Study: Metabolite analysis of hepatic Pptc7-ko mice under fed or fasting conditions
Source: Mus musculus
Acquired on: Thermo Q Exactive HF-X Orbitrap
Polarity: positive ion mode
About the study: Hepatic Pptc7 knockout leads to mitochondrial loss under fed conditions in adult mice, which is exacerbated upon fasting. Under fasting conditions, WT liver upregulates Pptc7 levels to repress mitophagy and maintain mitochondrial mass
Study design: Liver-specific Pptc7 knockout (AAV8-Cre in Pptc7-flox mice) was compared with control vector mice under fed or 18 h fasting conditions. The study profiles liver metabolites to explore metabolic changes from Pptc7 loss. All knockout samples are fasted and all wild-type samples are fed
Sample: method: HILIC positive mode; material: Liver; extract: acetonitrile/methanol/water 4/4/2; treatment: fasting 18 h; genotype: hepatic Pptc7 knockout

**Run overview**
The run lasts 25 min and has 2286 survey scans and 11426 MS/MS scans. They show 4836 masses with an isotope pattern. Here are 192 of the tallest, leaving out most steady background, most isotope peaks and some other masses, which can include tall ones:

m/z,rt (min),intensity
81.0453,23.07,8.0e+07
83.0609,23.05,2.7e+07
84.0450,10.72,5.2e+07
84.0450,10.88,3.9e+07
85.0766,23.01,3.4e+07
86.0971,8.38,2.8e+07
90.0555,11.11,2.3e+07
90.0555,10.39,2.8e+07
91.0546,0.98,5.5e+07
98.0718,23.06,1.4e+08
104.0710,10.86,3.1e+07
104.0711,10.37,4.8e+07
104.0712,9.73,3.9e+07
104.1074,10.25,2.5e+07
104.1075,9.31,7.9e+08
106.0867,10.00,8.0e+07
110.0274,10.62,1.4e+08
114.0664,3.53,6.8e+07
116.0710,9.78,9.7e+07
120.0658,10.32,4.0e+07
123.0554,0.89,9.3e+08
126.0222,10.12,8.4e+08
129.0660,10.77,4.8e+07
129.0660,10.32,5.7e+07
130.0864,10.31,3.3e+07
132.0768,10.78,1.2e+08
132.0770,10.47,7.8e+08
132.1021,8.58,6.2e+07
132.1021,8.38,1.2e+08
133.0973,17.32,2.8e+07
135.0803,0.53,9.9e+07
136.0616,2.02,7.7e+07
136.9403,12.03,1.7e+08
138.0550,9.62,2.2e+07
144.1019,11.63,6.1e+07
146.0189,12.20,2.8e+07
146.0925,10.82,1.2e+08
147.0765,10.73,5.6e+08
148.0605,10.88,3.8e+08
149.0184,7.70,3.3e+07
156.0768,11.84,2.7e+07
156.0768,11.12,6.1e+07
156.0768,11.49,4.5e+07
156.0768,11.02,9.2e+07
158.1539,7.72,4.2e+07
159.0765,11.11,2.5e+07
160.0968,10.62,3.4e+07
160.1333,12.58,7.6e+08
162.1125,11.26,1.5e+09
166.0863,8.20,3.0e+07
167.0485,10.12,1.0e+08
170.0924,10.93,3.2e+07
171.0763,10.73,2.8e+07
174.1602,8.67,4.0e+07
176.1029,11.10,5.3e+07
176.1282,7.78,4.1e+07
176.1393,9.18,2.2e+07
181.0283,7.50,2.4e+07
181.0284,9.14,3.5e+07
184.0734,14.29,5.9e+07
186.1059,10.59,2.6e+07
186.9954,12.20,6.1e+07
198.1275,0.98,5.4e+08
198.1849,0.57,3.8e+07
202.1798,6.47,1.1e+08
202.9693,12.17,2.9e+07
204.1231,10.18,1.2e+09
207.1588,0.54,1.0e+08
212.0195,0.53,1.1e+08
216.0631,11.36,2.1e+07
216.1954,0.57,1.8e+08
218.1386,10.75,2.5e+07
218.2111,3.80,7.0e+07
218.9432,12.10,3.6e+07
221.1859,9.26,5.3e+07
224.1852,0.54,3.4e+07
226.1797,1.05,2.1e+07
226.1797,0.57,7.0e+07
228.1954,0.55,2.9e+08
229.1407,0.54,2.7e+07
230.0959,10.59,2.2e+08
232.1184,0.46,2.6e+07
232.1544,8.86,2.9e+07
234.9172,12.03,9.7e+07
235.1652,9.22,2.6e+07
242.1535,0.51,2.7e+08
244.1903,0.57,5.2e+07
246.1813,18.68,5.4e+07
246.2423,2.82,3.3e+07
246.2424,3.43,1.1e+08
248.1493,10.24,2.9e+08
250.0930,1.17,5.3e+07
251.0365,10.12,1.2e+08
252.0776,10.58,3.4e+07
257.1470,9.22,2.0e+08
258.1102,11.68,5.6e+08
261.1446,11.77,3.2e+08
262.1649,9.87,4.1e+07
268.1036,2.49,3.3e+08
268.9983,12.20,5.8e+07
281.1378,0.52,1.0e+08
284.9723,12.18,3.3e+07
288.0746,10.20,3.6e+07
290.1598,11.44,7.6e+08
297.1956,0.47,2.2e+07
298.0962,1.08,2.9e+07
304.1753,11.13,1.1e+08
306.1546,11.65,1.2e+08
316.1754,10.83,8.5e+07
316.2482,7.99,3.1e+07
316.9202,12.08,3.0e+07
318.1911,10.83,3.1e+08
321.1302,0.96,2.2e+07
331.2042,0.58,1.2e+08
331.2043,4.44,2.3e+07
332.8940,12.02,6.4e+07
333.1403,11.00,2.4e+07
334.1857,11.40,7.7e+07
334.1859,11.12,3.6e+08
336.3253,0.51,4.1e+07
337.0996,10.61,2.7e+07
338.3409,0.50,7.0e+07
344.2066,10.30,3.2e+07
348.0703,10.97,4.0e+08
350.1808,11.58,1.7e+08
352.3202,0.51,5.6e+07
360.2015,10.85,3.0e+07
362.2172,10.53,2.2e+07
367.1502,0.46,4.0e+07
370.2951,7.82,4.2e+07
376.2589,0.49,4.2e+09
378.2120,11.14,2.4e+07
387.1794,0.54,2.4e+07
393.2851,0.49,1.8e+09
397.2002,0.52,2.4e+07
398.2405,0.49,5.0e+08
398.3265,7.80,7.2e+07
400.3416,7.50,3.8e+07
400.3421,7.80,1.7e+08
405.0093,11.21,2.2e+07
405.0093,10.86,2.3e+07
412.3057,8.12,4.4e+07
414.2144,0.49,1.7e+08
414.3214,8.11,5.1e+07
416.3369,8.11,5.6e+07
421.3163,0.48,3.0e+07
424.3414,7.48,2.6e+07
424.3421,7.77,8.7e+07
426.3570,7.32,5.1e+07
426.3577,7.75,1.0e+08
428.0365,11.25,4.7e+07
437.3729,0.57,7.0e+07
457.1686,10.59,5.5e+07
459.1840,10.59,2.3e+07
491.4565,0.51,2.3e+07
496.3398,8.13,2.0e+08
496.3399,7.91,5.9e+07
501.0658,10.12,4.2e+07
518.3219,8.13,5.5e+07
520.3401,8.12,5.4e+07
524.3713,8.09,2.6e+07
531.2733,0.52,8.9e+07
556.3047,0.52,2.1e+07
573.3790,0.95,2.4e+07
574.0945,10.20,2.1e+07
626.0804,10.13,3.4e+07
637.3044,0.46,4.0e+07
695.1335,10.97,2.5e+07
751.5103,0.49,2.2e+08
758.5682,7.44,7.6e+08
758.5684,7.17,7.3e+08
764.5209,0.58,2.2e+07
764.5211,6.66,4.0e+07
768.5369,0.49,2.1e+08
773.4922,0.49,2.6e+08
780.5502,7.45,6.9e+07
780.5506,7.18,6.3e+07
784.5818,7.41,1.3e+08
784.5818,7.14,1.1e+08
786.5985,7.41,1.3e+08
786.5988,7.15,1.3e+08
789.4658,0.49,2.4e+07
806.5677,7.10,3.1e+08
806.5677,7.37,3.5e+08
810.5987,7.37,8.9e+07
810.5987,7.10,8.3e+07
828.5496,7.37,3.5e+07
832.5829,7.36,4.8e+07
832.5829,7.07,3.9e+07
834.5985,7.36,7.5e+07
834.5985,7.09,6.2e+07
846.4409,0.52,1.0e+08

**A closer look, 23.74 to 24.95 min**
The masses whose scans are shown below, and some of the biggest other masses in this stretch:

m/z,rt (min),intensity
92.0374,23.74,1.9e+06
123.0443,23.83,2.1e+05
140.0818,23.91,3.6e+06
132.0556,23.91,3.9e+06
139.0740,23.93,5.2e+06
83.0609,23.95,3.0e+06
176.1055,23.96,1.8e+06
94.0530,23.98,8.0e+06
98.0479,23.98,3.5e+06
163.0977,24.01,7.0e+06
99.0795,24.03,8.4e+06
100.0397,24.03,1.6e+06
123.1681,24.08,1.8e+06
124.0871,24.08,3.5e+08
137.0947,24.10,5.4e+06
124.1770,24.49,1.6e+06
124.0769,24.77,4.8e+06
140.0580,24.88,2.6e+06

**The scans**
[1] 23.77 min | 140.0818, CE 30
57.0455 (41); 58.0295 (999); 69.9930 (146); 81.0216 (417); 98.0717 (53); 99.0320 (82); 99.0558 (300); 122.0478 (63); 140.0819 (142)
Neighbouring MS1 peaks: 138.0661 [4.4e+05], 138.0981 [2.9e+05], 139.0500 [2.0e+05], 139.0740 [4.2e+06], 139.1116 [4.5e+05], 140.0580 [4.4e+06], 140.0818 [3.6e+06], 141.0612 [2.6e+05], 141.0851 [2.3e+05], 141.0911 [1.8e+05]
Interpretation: Composition C6H10N3O+; not identified further.
Fragment ions: m/z 57.0455 C2H5N2+ (loss of C4H5NO); m/z 58.0295 C2H4NO+ (loss of C4H6N2); m/z 81.0216 C4H3NO+•; m/z 98.0717 C4H8N3+ (loss of C2H2O); m/z 99.0558 C4H7N2O+ (loss of C2H3N); m/z 140.0819 C6H10N3O+ precursor

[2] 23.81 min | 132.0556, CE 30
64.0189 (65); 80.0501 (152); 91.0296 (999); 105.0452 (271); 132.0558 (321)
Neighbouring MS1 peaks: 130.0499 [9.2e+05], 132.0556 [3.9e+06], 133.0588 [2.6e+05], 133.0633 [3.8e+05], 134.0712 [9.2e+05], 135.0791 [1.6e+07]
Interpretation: Composition C7H6N3+; not identified further.
Fragment ions: m/z 64.0189 C4H2N+ (loss of C3H4N2); m/z 91.0296 C5H3N2+ (loss of C2H3N); m/z 105.0452 C6H5N2+ (loss of HCN); m/z 132.0558 C7H6N3+ precursor

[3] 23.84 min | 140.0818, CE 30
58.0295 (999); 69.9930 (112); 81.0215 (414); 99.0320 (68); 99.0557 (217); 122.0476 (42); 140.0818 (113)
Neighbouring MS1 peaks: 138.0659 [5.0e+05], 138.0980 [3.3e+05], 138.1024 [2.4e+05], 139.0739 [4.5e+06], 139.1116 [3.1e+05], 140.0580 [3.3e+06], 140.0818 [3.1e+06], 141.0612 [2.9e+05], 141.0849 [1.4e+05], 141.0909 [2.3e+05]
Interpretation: Composition C6H10N3O+; not identified further.
Fragment ions: m/z 58.0295 C2H4NO+ (loss of C4H6N2); m/z 81.0215 C4H3NO+•; m/z 99.0557 C4H7N2O+ (loss of C2H3N); m/z 140.0818 C6H10N3O+ precursor
Ranked candidates for C6H9N3O [M+H]+: 2-methoxy-4,6-dimethyl-1,3,5-triazine, COc1nc(C)nc(C)n1 0.11; something else 0.89

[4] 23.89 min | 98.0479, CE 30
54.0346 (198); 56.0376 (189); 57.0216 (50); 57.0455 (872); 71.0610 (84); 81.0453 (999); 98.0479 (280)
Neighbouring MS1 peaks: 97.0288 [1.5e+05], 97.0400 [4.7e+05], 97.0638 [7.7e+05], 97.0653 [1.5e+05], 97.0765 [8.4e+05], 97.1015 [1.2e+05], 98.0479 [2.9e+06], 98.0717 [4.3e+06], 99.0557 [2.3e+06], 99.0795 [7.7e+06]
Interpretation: By mass alone: 81.0453 C4H5N2+, 57.0455 C2H5N2+, 54.0346 C3H4N+. No formula scored well. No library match. The spectrum may be mixed.

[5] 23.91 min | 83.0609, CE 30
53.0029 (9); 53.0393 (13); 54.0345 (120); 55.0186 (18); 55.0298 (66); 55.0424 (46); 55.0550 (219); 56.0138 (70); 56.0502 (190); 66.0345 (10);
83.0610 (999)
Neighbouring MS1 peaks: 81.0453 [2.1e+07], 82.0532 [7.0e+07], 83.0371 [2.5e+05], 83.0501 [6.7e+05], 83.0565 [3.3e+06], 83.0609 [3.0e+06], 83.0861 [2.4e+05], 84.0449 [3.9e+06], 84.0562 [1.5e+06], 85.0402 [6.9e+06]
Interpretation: Best ion formula, uncertain: C4H7N2+. The spectrum may be mixed.
Fragment ions: m/z 54.0345 C3H4N+ (loss of CH3N); m/z 55.0298 C2H3N2+ (loss of C2H4); m/z 56.0502 C3H6N+ (loss of HCN); m/z 66.0345 C4H4N+ (loss of NH3); m/z 83.0610 C4H7N2+ precursor
Ranked candidates for C4H6N2 [M+H]+: Fomepizole, Cc1cn[nH]c1 0.31; propanimidoyl cyanide, CCC(=N)C#N 0.07; 4-methylimidazole, Cc1cnc[nH]1 0.06; 2-Methylimidazole, Cc1ncc[nH]1 0.05; something else 0.51

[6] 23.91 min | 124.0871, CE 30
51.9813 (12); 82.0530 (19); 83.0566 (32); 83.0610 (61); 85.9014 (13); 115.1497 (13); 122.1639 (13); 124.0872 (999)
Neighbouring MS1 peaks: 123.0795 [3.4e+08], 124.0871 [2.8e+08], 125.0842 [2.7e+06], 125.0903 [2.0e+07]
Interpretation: Composition C6H10N3+; not identified further.

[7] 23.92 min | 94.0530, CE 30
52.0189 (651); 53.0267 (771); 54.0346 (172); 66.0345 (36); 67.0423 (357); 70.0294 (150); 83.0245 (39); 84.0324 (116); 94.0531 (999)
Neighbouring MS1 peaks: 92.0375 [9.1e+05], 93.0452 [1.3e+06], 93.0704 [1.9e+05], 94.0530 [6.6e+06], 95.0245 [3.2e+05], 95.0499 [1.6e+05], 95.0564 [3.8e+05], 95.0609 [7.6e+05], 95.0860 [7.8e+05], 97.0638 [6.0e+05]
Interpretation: Losses from the precursor: HCN to 67.0423. By mass alone: 54.0346 C3H4N+, 52.0189 C3H2N+. No formula scored well. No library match.

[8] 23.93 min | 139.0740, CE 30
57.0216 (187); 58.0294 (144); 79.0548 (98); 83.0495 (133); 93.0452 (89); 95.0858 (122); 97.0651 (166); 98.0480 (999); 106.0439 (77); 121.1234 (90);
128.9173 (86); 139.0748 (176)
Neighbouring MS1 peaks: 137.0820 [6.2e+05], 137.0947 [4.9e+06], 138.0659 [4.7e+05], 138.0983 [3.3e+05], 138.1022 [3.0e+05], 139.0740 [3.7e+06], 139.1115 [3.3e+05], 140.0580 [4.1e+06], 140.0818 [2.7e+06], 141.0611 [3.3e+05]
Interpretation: By mass alone: 97.0651 C6H9O+, 95.0858 C7H11+, 93.0452 C5H5N2+, 83.0495 C5H7O+, 79.0548 C6H7+. No formula scored well. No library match.

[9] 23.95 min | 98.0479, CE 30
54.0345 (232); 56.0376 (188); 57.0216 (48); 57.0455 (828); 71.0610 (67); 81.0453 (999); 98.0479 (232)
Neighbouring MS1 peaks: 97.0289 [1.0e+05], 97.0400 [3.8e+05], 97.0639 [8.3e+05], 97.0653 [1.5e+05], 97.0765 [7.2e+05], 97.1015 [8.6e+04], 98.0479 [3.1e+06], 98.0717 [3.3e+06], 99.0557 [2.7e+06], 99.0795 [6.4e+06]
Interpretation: By mass alone: 81.0453 C4H5N2+, 57.0455 C2H5N2+, 54.0345 C3H4N+. No formula scored well. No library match. The spectrum may be mixed.

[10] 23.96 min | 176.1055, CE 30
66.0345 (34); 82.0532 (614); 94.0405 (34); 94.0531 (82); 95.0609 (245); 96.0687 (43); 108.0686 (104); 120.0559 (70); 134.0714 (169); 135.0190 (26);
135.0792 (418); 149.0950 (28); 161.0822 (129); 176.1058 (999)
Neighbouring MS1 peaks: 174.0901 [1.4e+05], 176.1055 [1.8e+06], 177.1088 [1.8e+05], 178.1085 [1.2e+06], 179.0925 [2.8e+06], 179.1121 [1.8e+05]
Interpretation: By mass alone: 134.0714 C7H8N3+, 120.0559 C6H6N3+, 66.0345 C4H4N+. No formula scored well. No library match.

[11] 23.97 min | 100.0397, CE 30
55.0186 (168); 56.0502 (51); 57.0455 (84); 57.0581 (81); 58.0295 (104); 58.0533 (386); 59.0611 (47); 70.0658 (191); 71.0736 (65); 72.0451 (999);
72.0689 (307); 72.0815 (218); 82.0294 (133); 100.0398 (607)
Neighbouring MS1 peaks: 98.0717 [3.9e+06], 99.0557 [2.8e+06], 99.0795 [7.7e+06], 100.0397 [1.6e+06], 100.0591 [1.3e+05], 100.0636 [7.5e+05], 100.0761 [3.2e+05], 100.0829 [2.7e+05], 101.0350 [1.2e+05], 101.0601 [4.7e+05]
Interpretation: Best ion formula, uncertain: C4H6NO2+.
Fragment ions: m/z 55.0186 C3H3O+ (loss of CH3NO); m/z 56.0502 C3H6N+ (loss of CO2); m/z 58.0295 C2H4NO+ (loss of C2H2O); m/z 72.0451 C3H6NO+ (loss of CO); m/z 82.0294 C4H4NO+ (loss of H2O); m/z 100.0398 C4H6NO2+ precursor
Ranked candidates for C4H5NO2 [M+H]+: Succinimide, O=C1CCC(=O)N1 0.16; something else 0.84

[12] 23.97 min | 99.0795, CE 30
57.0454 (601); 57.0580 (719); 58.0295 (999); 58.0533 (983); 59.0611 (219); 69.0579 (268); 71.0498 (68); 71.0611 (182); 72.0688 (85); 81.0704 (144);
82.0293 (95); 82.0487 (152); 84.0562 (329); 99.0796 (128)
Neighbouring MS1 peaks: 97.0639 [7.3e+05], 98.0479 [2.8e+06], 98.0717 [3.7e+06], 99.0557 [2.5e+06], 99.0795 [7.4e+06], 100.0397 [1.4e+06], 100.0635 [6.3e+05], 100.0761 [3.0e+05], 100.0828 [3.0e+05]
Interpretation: By mass alone: 81.0704 C6H9+, 71.0611 C3H7N2+, 71.0498 C4H7O+, 59.0611 C2H7N2+, 57.0454 C2H5N2+. No formula scored well. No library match.

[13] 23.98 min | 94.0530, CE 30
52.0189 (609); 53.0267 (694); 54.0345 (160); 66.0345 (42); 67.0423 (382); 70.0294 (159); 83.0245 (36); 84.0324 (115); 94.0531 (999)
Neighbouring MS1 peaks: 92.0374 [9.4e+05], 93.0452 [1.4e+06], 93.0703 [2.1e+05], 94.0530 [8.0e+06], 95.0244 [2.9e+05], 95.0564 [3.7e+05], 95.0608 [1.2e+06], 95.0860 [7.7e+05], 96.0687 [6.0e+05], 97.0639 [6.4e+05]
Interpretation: Losses from the precursor: HCN to 67.0423. By mass alone: 66.0345 C4H4N+, 54.0345 C3H4N+, 52.0189 C3H2N+. No formula scored well. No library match.

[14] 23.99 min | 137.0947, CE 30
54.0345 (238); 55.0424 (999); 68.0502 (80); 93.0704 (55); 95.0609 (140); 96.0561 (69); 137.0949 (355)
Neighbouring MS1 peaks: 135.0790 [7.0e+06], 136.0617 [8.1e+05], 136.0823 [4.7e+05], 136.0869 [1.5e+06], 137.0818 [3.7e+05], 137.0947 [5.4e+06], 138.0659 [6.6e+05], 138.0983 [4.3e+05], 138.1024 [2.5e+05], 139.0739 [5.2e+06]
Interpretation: By mass alone: 95.0609 C5H7N2+, 93.0704 C7H9+, 68.0502 C4H6N+. No formula scored well. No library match.

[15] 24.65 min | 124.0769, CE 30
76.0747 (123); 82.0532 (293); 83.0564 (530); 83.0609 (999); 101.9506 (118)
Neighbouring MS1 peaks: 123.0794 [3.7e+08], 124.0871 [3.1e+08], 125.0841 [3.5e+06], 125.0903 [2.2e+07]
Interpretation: No formula scored well. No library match. The spectrum may be mixed.

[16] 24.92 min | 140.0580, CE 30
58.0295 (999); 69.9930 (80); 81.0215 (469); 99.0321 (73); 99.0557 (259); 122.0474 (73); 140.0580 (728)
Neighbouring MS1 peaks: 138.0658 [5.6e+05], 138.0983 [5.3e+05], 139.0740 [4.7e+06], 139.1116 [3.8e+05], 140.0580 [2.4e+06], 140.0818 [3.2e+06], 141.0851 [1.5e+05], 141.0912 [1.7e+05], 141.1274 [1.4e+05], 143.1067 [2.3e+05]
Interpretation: By mass alone: 99.0557 C4H7N2O+. No formula scored well. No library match. The spectrum may be mixed.

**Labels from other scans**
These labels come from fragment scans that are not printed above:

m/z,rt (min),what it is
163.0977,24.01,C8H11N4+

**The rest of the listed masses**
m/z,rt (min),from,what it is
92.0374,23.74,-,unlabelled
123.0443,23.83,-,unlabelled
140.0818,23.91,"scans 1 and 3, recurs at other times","C6H10N3O+ (perhaps background, or a peak's tail)"
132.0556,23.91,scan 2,C7H6N3+
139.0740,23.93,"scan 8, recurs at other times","unlabelled (perhaps background, or a peak's tail)"
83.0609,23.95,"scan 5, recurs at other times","tentatively C4H7N2+ (the spectrum may be mixed) (perhaps background, or a peak's tail)"
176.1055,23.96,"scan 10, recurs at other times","unlabelled (perhaps background, or a peak's tail)"
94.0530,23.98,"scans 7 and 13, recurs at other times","unlabelled (perhaps background, or a peak's tail)"
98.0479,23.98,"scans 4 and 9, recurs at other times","unlabelled (perhaps background, or a peak's tail)"
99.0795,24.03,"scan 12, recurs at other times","unlabelled (perhaps background, or a peak's tail)"
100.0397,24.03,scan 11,tentatively C4H6NO2+
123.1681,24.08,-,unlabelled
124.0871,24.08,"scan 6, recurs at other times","probably C6H10N3+ (perhaps background, or a peak's tail)"
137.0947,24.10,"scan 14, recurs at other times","unlabelled (perhaps background, or a peak's tail)"
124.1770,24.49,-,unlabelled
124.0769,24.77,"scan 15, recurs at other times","unlabelled (perhaps background, or a peak's tail)"
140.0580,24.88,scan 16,unlabelled